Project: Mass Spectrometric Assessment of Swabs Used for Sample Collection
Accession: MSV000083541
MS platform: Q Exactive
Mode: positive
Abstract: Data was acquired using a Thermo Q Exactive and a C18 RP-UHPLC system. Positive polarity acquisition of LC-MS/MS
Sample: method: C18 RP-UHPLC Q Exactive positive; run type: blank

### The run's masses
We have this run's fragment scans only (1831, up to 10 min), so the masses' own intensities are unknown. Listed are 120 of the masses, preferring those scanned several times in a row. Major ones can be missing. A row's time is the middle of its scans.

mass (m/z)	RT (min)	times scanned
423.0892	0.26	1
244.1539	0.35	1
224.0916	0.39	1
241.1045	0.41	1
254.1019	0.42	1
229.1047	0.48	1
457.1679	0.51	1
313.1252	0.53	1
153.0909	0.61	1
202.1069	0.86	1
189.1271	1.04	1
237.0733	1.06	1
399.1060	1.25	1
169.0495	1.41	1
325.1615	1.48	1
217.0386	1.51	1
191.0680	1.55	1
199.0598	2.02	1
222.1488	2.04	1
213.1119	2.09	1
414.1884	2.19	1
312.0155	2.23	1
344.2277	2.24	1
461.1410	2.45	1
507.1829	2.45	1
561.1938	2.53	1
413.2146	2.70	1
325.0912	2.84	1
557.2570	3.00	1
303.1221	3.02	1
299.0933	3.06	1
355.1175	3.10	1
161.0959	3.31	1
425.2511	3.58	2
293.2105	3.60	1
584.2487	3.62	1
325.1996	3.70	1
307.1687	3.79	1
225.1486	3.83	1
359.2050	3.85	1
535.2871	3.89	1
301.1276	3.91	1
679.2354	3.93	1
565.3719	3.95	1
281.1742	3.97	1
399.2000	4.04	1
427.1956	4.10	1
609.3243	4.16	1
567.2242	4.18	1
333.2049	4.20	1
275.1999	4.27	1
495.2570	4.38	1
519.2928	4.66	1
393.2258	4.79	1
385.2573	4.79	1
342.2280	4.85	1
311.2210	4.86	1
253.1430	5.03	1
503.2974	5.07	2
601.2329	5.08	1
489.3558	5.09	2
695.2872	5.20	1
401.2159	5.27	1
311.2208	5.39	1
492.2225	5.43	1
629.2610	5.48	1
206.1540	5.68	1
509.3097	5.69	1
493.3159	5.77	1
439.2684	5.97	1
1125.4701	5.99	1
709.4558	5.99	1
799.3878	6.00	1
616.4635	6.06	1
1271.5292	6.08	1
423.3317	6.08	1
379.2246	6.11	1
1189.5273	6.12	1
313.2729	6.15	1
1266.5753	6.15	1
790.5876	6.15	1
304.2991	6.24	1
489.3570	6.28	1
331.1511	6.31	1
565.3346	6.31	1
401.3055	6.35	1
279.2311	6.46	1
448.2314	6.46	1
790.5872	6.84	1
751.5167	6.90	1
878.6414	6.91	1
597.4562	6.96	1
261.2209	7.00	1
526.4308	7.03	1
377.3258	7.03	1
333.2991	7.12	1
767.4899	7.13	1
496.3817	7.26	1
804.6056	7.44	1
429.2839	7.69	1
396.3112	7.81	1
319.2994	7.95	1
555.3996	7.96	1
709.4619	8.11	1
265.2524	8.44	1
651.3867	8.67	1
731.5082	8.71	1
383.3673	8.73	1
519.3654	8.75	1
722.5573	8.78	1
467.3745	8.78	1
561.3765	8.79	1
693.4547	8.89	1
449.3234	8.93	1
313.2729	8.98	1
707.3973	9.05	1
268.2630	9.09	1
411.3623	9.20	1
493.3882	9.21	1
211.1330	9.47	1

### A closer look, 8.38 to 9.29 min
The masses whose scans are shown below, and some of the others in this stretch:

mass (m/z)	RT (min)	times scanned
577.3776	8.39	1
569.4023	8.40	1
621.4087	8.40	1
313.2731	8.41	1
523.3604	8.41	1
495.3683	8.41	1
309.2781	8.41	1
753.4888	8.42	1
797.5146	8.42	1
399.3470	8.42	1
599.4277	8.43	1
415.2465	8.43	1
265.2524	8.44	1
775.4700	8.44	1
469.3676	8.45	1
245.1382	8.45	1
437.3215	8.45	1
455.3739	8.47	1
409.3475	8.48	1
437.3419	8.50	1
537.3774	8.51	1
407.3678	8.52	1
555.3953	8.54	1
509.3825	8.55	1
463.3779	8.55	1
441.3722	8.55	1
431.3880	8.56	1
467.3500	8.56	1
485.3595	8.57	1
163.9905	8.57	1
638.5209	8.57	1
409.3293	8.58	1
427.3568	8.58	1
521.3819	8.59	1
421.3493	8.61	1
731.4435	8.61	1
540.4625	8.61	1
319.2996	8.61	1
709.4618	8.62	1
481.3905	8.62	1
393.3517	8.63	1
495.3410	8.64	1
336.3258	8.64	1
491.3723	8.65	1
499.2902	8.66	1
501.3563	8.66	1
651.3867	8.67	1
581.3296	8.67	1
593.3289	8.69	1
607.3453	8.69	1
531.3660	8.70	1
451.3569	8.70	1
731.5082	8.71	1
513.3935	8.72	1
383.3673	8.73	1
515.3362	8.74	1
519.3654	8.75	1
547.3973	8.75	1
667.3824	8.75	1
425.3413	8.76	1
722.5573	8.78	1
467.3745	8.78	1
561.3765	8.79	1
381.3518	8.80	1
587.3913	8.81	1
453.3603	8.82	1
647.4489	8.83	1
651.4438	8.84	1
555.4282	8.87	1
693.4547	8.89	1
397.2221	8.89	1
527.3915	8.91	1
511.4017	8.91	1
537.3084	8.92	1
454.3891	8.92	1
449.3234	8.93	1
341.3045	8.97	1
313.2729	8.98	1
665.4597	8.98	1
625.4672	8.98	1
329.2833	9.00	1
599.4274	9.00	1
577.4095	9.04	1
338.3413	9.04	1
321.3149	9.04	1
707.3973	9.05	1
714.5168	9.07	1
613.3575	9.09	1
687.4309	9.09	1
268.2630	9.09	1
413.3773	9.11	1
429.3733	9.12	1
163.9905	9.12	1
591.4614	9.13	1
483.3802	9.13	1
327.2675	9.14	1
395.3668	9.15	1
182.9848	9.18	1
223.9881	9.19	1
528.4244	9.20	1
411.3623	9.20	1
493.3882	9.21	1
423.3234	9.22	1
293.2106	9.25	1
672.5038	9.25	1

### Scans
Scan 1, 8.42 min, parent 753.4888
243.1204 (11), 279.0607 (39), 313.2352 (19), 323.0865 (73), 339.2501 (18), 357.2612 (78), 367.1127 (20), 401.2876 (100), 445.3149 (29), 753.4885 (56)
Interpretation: Ion formula probably C36H75NaO12P+.
Peaks: m/z 243.1204 C10H20NaO5+ | m/z 279.0607 C8H17NaO7P+ | m/z 313.2352 C16H34NaO4+ | m/z 339.2501 C18H36NaO4+ | m/z 357.2612 C18H38NaO5+ | m/z 401.2876 C20H42NaO6+ | m/z 753.4885 C36H75NaO12P+ (precursor)
Structure candidates for C36H75O12P [M+Na]+, most likely first: CCCCCCCCCCOCCOCCOCCOCCOP(=O)(O)OCCOCCOCCOCCOCCCCCCCCCC, p=17% | none of these, p=83%

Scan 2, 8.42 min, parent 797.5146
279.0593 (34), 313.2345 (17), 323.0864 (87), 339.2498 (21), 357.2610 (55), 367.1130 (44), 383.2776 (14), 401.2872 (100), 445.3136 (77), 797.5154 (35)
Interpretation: No formula scored well. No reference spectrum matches.

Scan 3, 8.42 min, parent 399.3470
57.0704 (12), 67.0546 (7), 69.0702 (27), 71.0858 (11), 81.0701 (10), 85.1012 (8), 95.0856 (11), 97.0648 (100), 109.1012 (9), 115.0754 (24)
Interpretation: Ion C24H47O4+, likely [M+H]+ of C24H46O4; structure open.
Peaks: m/z 57.0704 C4H9+ | m/z 67.0546 C5H7+ | m/z 69.0702 C5H9+ | m/z 71.0858 C5H11+ | m/z 81.0701 C6H9+ | m/z 85.1012 C6H13+ | m/z 95.0856 C7H11+ | m/z 97.0648 C6H9O+ | m/z 109.1012 C8H13+ | m/z 115.0754 C6H11O2+

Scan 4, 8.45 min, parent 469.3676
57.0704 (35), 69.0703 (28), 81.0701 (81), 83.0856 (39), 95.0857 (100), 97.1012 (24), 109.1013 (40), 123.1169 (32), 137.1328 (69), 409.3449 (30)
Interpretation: Ion formula C31H49O3+; adduct and structure open.
Peaks: m/z 57.0704 C4H9+ | m/z 69.0703 C5H9+ | m/z 81.0701 C6H9+ | m/z 83.0856 C6H11+ | m/z 95.0857 C7H11+ | m/z 97.1012 C7H13+ | m/z 109.1013 C8H13+ | m/z 123.1169 C9H15+ | m/z 137.1328 C10H17+ | m/z 409.3449 C29H45O+ (C2H4O2 lost)

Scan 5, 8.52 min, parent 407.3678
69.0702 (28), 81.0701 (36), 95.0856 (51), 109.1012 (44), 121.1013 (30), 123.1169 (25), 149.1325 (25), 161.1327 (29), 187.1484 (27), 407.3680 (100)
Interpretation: Ion formula C30H47+; adduct and structure open.
Peaks: m/z 69.0702 C5H9+ | m/z 81.0701 C6H9+ | m/z 95.0856 C7H11+ | m/z 109.1012 C8H13+ | m/z 123.1169 C9H15+ | m/z 149.1325 C11H17+ | m/z 161.1327 C12H17+ | m/z 187.1484 C14H19+ | m/z 407.3680 C30H47+ (precursor)

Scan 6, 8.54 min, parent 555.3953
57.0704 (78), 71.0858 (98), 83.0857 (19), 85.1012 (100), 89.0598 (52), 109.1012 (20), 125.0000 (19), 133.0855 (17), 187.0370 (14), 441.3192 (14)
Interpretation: Small ions: 109.1012 C8H13+, 89.0598 C4H9O2+, 85.1012 C6H13+, 83.0857 C6H11+, 71.0858 C5H11+, 57.0704 C4H9+. No formula scored well. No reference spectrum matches.

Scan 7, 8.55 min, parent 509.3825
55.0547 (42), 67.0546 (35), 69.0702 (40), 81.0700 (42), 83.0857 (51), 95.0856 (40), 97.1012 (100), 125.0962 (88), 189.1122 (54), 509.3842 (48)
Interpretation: Ion formula probably C30H53O6+.
Peaks: m/z 55.0547 C4H7+ | m/z 67.0546 C5H7+ | m/z 69.0702 C5H9+ | m/z 81.0700 C6H9+ | m/z 83.0857 C6H11+ | m/z 95.0856 C7H11+ | m/z 97.1012 C7H13+ | m/z 189.1122 C9H17O4+ | m/z 509.3842 C30H53O6+ (precursor)

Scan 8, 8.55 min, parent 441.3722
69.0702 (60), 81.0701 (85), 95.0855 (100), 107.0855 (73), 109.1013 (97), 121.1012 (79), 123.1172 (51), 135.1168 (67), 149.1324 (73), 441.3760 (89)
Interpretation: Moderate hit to 22-Hydoxy-2-hopen-1-one, CC(C)(O)C1CCC2(C)C1CCC1(C)C2CCC2C3(C)C(=O)C=CC(C)(C)C3CCC21C; C30H48O2 as [M+H]+. The formula is firmer than the structure.
Peaks: m/z 69.0702 C5H9+ | m/z 81.0701 C6H9+ | m/z 95.0855 C7H11+ | m/z 107.0855 C8H11+ | m/z 109.1013 C8H13+ | m/z 123.1172 C9H15+ | m/z 135.1168 C10H15+ | m/z 149.1324 C11H17+ | m/z 441.3760 C30H49O2+ (precursor)

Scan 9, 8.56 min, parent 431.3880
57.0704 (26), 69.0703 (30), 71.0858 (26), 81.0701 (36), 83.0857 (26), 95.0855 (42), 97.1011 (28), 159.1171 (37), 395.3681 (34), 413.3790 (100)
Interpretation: Ion C29H51O2+, likely [M+H]+ of C29H50O2; structure open. Class: Steroids and steroid derivatives.
Peaks: m/z 57.0704 C4H9+ | m/z 69.0703 C5H9+ | m/z 71.0858 C5H11+ | m/z 81.0701 C6H9+ | m/z 83.0857 C6H11+ | m/z 95.0855 C7H11+ | m/z 97.1011 C7H13+ | m/z 159.1171 C12H15+ | m/z 395.3681 C29H47+ (2 H2O lost) | m/z 413.3790 C29H49O+ (H2O lost)
Structure candidates for C29H50O2 [M+H]+, most likely first: Stigmast-4-ene-3,6-diol, CCC(CCC(C)C1CCC2C3CC(O)C4=CC(O)CCC4(C)C3CCC12C)C(C)C, p=19% | CCC(CCC(C)C1CCC2C3CC4OC45CC(O)CCC5(C)C3CCC12C)C(C)C, p=4% | 24-Ethylcholest-14-ene-3,16-diol, CCC(CCC(C)C1C(O)C=C2C3CCC4CC(O)CCC4(C)C3CCC21C)C(C)C, p=4% | none of these, p=73%

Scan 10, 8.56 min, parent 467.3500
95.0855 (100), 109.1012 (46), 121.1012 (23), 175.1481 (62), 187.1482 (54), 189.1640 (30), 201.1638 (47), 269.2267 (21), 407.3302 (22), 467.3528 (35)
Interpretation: Level 3: related to the [M+H-H2O]+ ion of methyl betulonate, C=C(C)C1CCC2(C(=O)OC)CCC3(C)C(CCC4C5(C)CCC(=O)C(C)(C)C5CCC43C)C12, with +O (+15.9949 Da). That gives C31H47O3+. Probably an extra oxygen (hydroxylated or oxidized form); the site is not known. The link is tentative.
Peaks: m/z 95.0855 C7H11+ | m/z 109.1012 C8H13+ | m/z 175.1481 C13H19+ | m/z 187.1482 C14H19+ | m/z 189.1640 C14H21+ | m/z 201.1638 C15H21+ | m/z 407.3302 C29H43O+ (C2H4O2 lost) | m/z 467.3528 C31H47O3+ (precursor)

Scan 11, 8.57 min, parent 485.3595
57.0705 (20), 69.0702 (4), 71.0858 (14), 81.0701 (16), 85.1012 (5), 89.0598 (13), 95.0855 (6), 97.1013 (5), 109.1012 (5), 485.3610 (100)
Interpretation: Ion formula probably C29H50NaO4+.
Peaks: m/z 57.0705 C4H9+ | m/z 69.0702 C5H9+ | m/z 71.0858 C5H11+ | m/z 81.0701 C6H9+ | m/z 85.1012 C6H13+ | m/z 95.0855 C7H11+ | m/z 97.1013 C7H13+ | m/z 109.1012 C8H13+ | m/z 485.3610 C29H50NaO4+ (precursor)

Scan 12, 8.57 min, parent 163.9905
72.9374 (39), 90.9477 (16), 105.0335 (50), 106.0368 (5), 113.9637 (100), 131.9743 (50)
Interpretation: Reads as inorganic or metal-containing ion.

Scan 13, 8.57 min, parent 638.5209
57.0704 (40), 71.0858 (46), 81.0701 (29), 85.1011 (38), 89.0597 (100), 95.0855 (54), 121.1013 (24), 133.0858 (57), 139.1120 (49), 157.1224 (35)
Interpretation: Small ions: 157.1224 C9H17O2+, 139.1120 C9H15O+, 95.0855 C7H11+, 89.0597 C4H9O2+, 85.1011 C6H13+, 81.0701 C6H9+, 71.0858 C5H11+, 57.0704 C4H9+. Tentative formulas, best first: C34H72NO9+ 0.46. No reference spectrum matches.

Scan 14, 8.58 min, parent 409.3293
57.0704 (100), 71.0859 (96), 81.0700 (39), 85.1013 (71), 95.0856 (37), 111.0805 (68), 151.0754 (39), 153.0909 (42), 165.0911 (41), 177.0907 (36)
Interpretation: Tentative formulas, best first: C25H45O4+ 0.53. If C25H45O4+: fragment formulas: 177.0907 C11H13O2+, 165.0911 C10H13O2+, 153.0909 C9H13O2+, 151.0754 C9H11O2+, 111.0805 C7H11O+, 95.0856 C7H11+, 85.1013 C6H13+, 81.0700 C6H9+, 71.0859 C5H11+, 57.0704 C4H9+. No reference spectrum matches. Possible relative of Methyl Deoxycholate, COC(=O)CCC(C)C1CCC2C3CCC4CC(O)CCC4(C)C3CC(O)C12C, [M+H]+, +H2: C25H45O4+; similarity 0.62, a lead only.

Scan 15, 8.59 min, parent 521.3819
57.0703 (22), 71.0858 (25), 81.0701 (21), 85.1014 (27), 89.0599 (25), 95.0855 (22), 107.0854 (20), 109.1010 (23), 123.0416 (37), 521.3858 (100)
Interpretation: Small ions: 109.1010 C8H13+, 107.0854 C8H11+, 95.0855 C7H11+, 89.0599 C4H9O2+, 85.1014 C6H13+, 81.0701 C6H9+, 71.0858 C5H11+, 57.0703 C4H9+. No formula scored well. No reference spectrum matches.

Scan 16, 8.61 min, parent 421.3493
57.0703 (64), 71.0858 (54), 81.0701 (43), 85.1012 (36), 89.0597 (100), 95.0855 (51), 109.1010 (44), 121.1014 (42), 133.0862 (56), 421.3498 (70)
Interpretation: Small ions: 109.1010 C8H13+, 95.0855 C7H11+, 89.0597 C4H9O2+, 85.1012 C6H13+, 81.0701 C6H9+, 71.0858 C5H11+, 57.0703 C4H9+. No formula scored well. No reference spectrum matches.

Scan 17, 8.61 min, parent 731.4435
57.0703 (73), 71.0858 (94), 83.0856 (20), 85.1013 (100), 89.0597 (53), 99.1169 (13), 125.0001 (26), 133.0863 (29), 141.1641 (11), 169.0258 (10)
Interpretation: Small ions: 141.1641 C10H21+, 99.1169 C7H15+, 89.0597 C4H9O2+, 85.1013 C6H13+, 83.0856 C6H11+, 71.0858 C5H11+, 57.0703 C4H9+. No formula scored well. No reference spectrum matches.

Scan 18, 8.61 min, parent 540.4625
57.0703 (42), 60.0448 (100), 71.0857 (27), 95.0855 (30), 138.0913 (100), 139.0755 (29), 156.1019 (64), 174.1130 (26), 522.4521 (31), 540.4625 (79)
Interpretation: Level 4: C32H61NO5 | [M+H]+.
Peaks: m/z 57.0703 C4H9+ | m/z 60.0448 C2H6NO+ | m/z 71.0857 C5H11+ | m/z 95.0855 C7H11+ | m/z 138.0913 C8H12NO+ | m/z 139.0755 C8H11O2+ | m/z 156.1019 C8H14NO2+ | m/z 174.1130 C8H16NO3+ | m/z 522.4521 C32H60NO4+ (H2O lost) | m/z 540.4625 C32H62NO5+ (precursor)

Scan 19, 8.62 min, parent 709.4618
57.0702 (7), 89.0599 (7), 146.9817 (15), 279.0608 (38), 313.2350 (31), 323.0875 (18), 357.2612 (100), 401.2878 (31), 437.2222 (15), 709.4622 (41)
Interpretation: Small ions: 89.0599 C4H9O2+, 57.0702 C4H9+. No formula scored well. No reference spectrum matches.

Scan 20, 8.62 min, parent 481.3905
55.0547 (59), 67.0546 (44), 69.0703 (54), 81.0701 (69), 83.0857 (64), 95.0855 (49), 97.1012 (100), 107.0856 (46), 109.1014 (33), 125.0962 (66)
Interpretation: Ion formula C29H53O5+; adduct and structure open.
Peaks: m/z 55.0547 C4H7+ | m/z 67.0546 C5H7+ | m/z 69.0703 C5H9+ | m/z 81.0701 C6H9+ | m/z 83.0857 C6H11+ | m/z 95.0855 C7H11+ | m/z 97.1012 C7H13+ | m/z 107.0856 C8H11+ | m/z 109.1014 C8H13+

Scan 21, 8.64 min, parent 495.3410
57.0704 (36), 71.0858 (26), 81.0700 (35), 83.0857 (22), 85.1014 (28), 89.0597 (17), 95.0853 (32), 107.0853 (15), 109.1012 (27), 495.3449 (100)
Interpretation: Ion formula probably C27H47N2O6+. This scan alone may not settle the call.
Peaks: m/z 57.0704 C4H9+ | m/z 71.0858 C5H11+ | m/z 81.0700 C6H9+ | m/z 83.0857 C6H11+ | m/z 85.1014 C6H13+ | m/z 95.0853 C7H11+ | m/z 107.0853 C8H11+ | m/z 109.1012 C8H13+ | m/z 495.3449 C27H47N2O6+ (precursor)

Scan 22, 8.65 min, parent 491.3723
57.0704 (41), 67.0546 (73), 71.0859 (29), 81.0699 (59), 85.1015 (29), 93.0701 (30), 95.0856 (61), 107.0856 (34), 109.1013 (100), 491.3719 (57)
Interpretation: Ion formula C30H51O5+; adduct and structure open.
Peaks: m/z 57.0704 C4H9+ | m/z 67.0546 C5H7+ | m/z 71.0859 C5H11+ | m/z 81.0699 C6H9+ | m/z 85.1015 C6H13+ | m/z 93.0701 C7H9+ | m/z 95.0856 C7H11+ | m/z 107.0856 C8H11+ | m/z 109.1013 C8H13+ | m/z 491.3719 C30H51O5+ (precursor)

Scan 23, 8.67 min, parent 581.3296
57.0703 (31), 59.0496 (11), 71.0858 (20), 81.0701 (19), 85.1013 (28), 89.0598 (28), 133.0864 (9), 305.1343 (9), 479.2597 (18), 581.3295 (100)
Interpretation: Small ions: 89.0598 C4H9O2+, 85.1013 C6H13+, 81.0701 C6H9+, 71.0858 C5H11+, 59.0496 C3H7O+, 57.0703 C4H9+. Tentative formulas, best first: C29H50NaO10+ 0.09. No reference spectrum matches.

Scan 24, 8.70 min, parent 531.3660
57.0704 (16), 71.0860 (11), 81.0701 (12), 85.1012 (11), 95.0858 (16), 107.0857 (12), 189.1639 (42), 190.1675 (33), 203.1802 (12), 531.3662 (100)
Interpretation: Small ions: 107.0857 C8H11+, 95.0858 C7H11+, 85.1012 C6H13+, 81.0701 C6H9+, 71.0860 C5H11+, 57.0704 C4H9+. No formula scored well. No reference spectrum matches.

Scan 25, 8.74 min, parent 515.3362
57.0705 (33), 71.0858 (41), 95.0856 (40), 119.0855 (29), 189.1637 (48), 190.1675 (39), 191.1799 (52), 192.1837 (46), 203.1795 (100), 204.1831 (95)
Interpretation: Small ions: 119.0855 C9H11+, 95.0856 C7H11+, 71.0858 C5H11+, 57.0705 C4H9+. No formula scored well. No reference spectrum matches.

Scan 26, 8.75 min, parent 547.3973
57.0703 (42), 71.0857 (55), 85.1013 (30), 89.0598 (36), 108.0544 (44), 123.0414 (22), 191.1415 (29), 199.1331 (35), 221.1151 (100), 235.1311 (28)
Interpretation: Small ions: 89.0598 C4H9O2+, 85.1013 C6H13+, 71.0857 C5H11+, 57.0703 C4H9+. No formula scored well. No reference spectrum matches.

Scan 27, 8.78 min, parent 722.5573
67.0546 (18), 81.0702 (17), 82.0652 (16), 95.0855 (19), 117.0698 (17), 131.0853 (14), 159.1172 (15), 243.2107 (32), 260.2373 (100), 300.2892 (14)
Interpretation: Ion formula probably C42H76NO8+.
Peaks: m/z 67.0546 C5H7+ | m/z 81.0702 C6H9+ | m/z 82.0652 C5H8N+ | m/z 95.0855 C7H11+ | m/z 117.0698 C9H9+ | m/z 131.0853 C10H11+ | m/z 159.1172 C12H15+ | m/z 243.2107 C18H27+ | m/z 260.2373 C18H30N+ | m/z 300.2892 C18H38NO2+

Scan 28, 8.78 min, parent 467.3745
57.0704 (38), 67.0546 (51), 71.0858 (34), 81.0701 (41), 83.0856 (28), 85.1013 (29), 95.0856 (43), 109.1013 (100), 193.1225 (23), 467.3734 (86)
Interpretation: Small ions: 109.1013 C8H13+, 95.0856 C7H11+, 85.1013 C6H13+, 83.0856 C6H11+, 81.0701 C6H9+, 71.0858 C5H11+, 67.0546 C5H7+, 57.0704 C4H9+. Tentative formulas, best first: C28H51O5+ 0.50. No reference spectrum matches.

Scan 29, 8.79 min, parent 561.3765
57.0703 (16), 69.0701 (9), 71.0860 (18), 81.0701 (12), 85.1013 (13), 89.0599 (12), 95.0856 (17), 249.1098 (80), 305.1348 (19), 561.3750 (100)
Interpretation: Ion formula probably C31H54NaO7+.
Peaks: m/z 57.0703 C4H9+ | m/z 69.0701 C5H9+ | m/z 71.0860 C5H11+ | m/z 81.0701 C6H9+ | m/z 85.1013 C6H13+ | m/z 95.0856 C7H11+ | m/z 249.1098 C12H18NaO4+ | m/z 305.1348 C15H22NaO5+ | m/z 561.3750 C31H54NaO7+ (precursor)

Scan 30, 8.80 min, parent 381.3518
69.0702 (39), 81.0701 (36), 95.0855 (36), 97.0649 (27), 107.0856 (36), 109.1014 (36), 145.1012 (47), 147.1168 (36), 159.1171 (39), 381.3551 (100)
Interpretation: Tentative formulas, best first: C28H45+ 0.83. If C28H45+: assigned ions: 159.1171 C12H15+, 147.1168 C11H15+, 145.1012 C11H13+, 109.1014 C8H13+, 107.0856 C8H11+, 95.0855 C7H11+, 81.0701 C6H9+, 69.0702 C5H9+. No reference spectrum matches.

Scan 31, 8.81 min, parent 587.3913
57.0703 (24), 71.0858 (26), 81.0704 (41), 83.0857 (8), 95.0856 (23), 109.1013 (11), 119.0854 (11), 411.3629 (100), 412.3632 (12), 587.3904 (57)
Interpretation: Ion formula probably C33H56NaO7+. The call may need more than this one scan.
Peaks: m/z 57.0703 C4H9+ | m/z 71.0858 C5H11+ | m/z 81.0704 C6H9+ | m/z 83.0857 C6H11+ | m/z 95.0856 C7H11+ | m/z 109.1013 C8H13+ | m/z 119.0854 C9H11+ | m/z 411.3629 C29H47O+ | m/z 587.3904 C33H56NaO7+ (precursor)

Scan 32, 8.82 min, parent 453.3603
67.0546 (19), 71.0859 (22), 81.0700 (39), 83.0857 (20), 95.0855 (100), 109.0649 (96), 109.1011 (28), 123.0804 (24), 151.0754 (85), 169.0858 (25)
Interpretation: Small ions: 109.1011 C8H13+, 109.0649 C7H9O+, 95.0855 C7H11+, 83.0857 C6H11+, 81.0700 C6H9+, 71.0859 C5H11+, 67.0546 C5H7+. No formula scored well. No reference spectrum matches.

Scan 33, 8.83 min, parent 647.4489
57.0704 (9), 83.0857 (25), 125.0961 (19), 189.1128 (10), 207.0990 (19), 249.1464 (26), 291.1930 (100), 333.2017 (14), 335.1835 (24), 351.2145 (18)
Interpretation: Ion formula probably C36H64NaO8+. This ion alone may not settle the call.
Peaks: m/z 57.0704 C4H9+ | m/z 83.0857 C6H11+ | m/z 189.1128 C9H17O4+ | m/z 207.0990 C10H16NaO3+ | m/z 249.1464 C13H22NaO3+ | m/z 291.1930 C16H28NaO3+ | m/z 335.1835 C17H28NaO5+ | m/z 351.2145 C18H32NaO5+

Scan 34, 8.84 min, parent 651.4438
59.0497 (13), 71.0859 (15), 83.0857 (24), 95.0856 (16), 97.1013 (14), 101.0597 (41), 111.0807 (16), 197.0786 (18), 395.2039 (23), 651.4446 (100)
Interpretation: Ion formula probably C35H64NaO9+.
Peaks: m/z 59.0497 C3H7O+ | m/z 71.0859 C5H11+ | m/z 83.0857 C6H11+ | m/z 95.0856 C7H11+ | m/z 97.1013 C7H13+ | m/z 101.0597 C5H9O2+ | m/z 111.0807 C7H11O+ | m/z 197.0786 C8H14NaO4+ | m/z 395.2039 C19H32NaO7+ | m/z 651.4446 C35H64NaO9+ (precursor)

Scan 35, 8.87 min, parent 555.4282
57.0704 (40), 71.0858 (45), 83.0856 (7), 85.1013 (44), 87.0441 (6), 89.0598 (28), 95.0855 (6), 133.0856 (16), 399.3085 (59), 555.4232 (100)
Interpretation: Small ions: 95.0855 C7H11+, 89.0598 C4H9O2+, 87.0441 C4H7O2+, 85.1013 C6H13+, 83.0856 C6H11+, 71.0858 C5H11+, 57.0704 C4H9+. No formula scored well. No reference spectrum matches.

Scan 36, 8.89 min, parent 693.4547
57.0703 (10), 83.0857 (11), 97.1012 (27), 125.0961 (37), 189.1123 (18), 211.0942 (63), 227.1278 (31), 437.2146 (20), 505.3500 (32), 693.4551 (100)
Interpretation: Ion formula probably C37H66NaO10+.
Peaks: m/z 57.0703 C4H9+ | m/z 83.0857 C6H11+ | m/z 97.1012 C7H13+ | m/z 189.1123 C9H17O4+ | m/z 211.0942 C9H16NaO4+ | m/z 227.1278 C12H19O4+ | m/z 437.2146 C21H34NaO8+ | m/z 505.3500 C28H50NaO6+ | m/z 693.4551 C37H66NaO10+ (precursor)

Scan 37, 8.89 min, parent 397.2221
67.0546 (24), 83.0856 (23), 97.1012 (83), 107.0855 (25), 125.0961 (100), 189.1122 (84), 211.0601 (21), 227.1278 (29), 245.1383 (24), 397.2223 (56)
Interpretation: Ion formula probably C21H33O7+. This ion alone may not settle the call.
Peaks: m/z 67.0546 C5H7+ | m/z 83.0856 C6H11+ | m/z 97.1012 C7H13+ | m/z 107.0855 C8H11+ | m/z 189.1122 C9H17O4+ | m/z 211.0601 C10H11O5+ | m/z 227.1278 C12H19O4+ | m/z 245.1383 C12H21O5+ | m/z 397.2223 C21H33O7+ (precursor)

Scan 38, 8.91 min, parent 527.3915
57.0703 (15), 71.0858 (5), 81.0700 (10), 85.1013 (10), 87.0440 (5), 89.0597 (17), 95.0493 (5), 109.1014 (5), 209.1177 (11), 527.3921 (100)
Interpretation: Small ions: 109.1014 C8H13+, 95.0493 C6H7O+, 89.0597 C4H9O2+, 87.0440 C4H7O2+, 85.1013 C6H13+, 81.0700 C6H9+, 71.0858 C5H11+, 57.0703 C4H9+. Tentative formulas, best first: C30H55O7+ 0.23. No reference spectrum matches.

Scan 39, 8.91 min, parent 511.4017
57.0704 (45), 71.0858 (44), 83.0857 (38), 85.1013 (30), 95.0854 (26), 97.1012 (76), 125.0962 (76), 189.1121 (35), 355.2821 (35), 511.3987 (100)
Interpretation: Ion formula probably C30H55O6+.
Peaks: m/z 57.0704 C4H9+ | m/z 71.0858 C5H11+ | m/z 83.0857 C6H11+ | m/z 85.1013 C6H13+ | m/z 95.0854 C7H11+ | m/z 97.1012 C7H13+ | m/z 189.1121 C9H17O4+ | m/z 511.3987 C30H55O6+ (precursor)

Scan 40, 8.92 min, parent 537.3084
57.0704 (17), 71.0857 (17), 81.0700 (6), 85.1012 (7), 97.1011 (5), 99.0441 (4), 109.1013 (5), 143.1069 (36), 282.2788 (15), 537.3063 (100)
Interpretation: Small ions: 143.1069 C8H15O2+, 109.1013 C8H13+, 99.0441 C5H7O2+, 97.1011 C7H13+, 85.1012 C6H13+, 81.0700 C6H9+, 71.0857 C5H11+, 57.0704 C4H9+. No formula scored well. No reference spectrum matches.

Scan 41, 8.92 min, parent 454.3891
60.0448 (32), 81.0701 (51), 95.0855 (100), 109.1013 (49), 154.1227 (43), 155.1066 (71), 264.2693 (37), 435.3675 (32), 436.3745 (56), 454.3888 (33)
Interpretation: Ion formula probably C27H52NO4+.
Peaks: m/z 60.0448 C2H6NO+ | m/z 81.0701 C6H9+ | m/z 95.0855 C7H11+ | m/z 109.1013 C8H13+ | m/z 154.1227 C9H16NO+ | m/z 155.1066 C9H15O2+ | m/z 264.2693 C18H34N+ | m/z 454.3888 C27H52NO4+ (precursor)

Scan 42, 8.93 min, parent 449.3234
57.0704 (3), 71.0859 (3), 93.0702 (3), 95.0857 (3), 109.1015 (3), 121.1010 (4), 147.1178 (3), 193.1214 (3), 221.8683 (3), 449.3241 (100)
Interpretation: Ion formula probably C25H46NaO5+.
Peaks: m/z 57.0704 C4H9+ | m/z 71.0859 C5H11+ | m/z 93.0702 C7H9+ | m/z 95.0857 C7H11+ | m/z 109.1015 C8H13+ | m/z 147.1178 C11H15+ | m/z 449.3241 C25H46NaO5+ (precursor)

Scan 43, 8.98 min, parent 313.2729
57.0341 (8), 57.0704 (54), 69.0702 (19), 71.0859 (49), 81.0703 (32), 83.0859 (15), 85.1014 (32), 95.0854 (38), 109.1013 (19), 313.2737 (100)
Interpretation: Likely the lipid MG 16:0 (C19H38O4, [M+H-H2O]+).
Peaks: m/z 57.0341 C3H5O+ | m/z 57.0704 C4H9+ | m/z 69.0702 C5H9+ | m/z 71.0859 C5H11+ | m/z 81.0703 C6H9+ | m/z 83.0859 C6H11+ | m/z 85.1014 C6H13+ | m/z 95.0854 C7H11+ | m/z 109.1013 C8H13+ | m/z 313.2737 C19H37O3+ (precursor)

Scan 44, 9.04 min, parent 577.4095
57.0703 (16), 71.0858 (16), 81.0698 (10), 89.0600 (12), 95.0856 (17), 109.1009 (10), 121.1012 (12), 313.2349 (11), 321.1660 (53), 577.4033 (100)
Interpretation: Small ions: 109.1009 C8H13+, 95.0856 C7H11+, 89.0600 C4H9O2+, 81.0698 C6H9+, 71.0858 C5H11+, 57.0703 C4H9+. No formula scored well. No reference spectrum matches.

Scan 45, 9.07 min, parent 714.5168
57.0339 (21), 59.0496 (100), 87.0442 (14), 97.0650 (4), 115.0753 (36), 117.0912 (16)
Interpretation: Small ions: 117.0912 C6H13O2+, 115.0753 C6H11O2+, 87.0442 C4H7O2+, 59.0496 C3H7O+, 57.0339 C3H5O+. Tentative formulas, best first: C39H72NO10+ 0.16. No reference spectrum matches.

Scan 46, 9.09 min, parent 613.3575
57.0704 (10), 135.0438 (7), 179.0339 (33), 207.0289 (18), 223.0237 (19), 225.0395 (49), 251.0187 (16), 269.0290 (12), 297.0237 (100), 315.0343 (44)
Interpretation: Tentative formulas, best first: C32H53O11+ 0.77. If right, neutral C32H52O11, [M+H]+. If C32H53O11+: assigned product ions: 315.0343 C12H11O10+, 297.0237 C12H9O9+, 269.0290 C11H9O8+, 251.0187 C11H7O7+, 225.0395 C10H9O6+, 223.0237 C10H7O6+, 207.0289 C10H7O5+, 179.0339 C9H7O4+, 135.0438 C8H7O2+, 57.0704 C4H9+. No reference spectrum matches.

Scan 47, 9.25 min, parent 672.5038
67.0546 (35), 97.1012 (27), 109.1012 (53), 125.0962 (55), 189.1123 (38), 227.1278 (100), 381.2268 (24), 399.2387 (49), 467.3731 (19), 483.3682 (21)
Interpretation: Ion formula probably C37H70NO9+.
Peaks: m/z 67.0546 C5H7+ | m/z 97.1012 C7H13+ | m/z 109.1012 C8H13+ | m/z 189.1123 C9H17O4+ | m/z 227.1278 C12H19O4+ | m/z 399.2387 C21H35O7+ | m/z 467.3731 C28H51O5+ | m/z 483.3682 C28H51O6+

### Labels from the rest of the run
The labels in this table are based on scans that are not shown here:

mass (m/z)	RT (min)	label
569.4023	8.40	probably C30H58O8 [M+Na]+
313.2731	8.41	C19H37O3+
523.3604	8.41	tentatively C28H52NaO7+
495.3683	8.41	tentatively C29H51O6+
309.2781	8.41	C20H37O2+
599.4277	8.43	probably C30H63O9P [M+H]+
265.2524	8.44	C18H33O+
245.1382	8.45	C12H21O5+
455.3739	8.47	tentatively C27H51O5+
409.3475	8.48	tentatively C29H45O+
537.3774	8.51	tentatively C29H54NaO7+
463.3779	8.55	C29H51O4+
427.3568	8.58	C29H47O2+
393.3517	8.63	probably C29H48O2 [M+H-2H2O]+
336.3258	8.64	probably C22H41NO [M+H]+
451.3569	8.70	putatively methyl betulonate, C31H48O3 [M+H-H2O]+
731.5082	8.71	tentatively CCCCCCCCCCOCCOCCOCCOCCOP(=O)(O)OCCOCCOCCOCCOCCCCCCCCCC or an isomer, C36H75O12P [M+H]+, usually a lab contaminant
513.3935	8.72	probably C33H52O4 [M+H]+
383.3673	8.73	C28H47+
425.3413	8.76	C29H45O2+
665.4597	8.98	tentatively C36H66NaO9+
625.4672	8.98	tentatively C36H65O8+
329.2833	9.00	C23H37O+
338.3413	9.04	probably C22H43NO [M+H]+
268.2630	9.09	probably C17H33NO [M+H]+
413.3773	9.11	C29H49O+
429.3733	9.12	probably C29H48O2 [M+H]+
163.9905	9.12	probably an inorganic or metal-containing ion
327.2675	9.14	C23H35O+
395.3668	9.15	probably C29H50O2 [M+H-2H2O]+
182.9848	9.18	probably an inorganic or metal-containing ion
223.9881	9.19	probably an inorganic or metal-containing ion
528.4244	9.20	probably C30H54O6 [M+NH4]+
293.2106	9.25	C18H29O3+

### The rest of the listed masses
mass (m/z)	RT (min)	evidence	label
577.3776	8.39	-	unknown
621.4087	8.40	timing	probably [M+Na]+ of the molecule that gives 599.4277 (C30H63O9P)
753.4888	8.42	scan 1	tentatively C36H75NaO12P+, in a PEG-type series, so probably a contaminant
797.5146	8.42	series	likely a PEG-type polymer or detergent, in a series with steps of C2H4O
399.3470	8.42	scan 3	probably C24H46O4 [M+H]+
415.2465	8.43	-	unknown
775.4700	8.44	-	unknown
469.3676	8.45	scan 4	C31H49O3+
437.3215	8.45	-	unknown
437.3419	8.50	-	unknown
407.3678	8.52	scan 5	C30H47+
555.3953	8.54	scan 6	unknown
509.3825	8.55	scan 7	tentatively C30H53O6+
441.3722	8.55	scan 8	tentatively 22-Hydoxy-2-hopen-1-one or an isomer, C30H48O2 [M+H]+
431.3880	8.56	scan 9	probably C29H50O2 [M+H]+
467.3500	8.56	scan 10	C31H47O3+
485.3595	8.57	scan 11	tentatively C29H50NaO4+
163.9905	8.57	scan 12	probably an inorganic or metal-containing ion
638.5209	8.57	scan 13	unknown
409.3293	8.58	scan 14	unknown
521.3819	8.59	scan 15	unknown
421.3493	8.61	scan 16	unknown
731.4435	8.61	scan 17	unknown
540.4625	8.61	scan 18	probably C32H61NO5 [M+H]+
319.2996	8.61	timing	probably [M+H-NH3]+ of the molecule that gives 336.3258 (C22H41NO)
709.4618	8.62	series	likely a PEG-type polymer or detergent, in a series with steps of C2H4O
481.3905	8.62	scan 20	C29H53O5+
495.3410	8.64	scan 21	tentatively C27H47N2O6+
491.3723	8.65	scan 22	C30H51O5+
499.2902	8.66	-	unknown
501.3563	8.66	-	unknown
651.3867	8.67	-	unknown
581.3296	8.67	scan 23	unknown
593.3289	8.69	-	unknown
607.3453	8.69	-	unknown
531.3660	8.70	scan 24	unknown
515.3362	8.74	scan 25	unknown
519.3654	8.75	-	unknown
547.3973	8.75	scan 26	unknown
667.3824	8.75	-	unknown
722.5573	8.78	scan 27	tentatively C42H76NO8+
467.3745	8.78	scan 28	unknown
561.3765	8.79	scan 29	tentatively C31H54NaO7+
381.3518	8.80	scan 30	unknown
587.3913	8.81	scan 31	tentatively C33H56NaO7+
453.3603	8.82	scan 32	unknown
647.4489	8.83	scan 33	tentatively C36H64NaO8+
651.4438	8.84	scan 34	tentatively C35H64NaO9+
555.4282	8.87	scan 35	unknown
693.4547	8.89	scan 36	tentatively C37H66NaO10+
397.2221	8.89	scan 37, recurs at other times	tentatively C21H33O7+ (perhaps background, or a peak's tail)
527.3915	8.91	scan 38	unknown
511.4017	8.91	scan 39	tentatively C30H55O6+
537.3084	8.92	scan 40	unknown
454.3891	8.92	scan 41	tentatively C27H52NO4+
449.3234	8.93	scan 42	tentatively C25H46NaO5+
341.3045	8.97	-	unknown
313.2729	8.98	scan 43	likely MG 16:0, C19H38O4 [M+H-H2O]+
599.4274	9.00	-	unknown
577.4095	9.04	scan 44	unknown
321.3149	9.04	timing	probably [M+H-NH3]+ of the molecule that gives 338.3413 (C22H43NO)
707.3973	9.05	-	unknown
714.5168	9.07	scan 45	unknown
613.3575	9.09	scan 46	unknown
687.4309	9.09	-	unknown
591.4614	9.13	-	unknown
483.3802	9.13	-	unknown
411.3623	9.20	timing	probably [M+H-H2O]+ of the molecule that gives 429.3733 (C29H48O2)
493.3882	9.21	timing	probably [M+H-H2O]+ of the molecule that gives 528.4244 (C30H54O6)
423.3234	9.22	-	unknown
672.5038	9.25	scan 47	tentatively C37H70NO9+

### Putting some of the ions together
- At 8.43 min, 2 masses probably come from one molecule, C30H63O9P: 599.4277 [M+H]+ and 621.4087 [M+Na]+.
- At 8.64 min, 2 masses probably come from one molecule, C22H41NO: 336.3258 [M+H]+ and 319.2996 [M+H-NH3]+.
- At 9.04 min, 2 masses probably come from one molecule, C22H43NO: 338.3413 [M+H]+ and 321.3149 [M+H-NH3]+.
- At 9.12 min, 2 masses probably come from one molecule, C29H48O2: 429.3733 [M+H]+ and 411.3623 [M+H-H2O]+.
- At 9.20 min, 2 masses probably come from one molecule, C30H54O6: 528.4244 [M+NH4]+ and 493.3882 [M+H-H2O]+.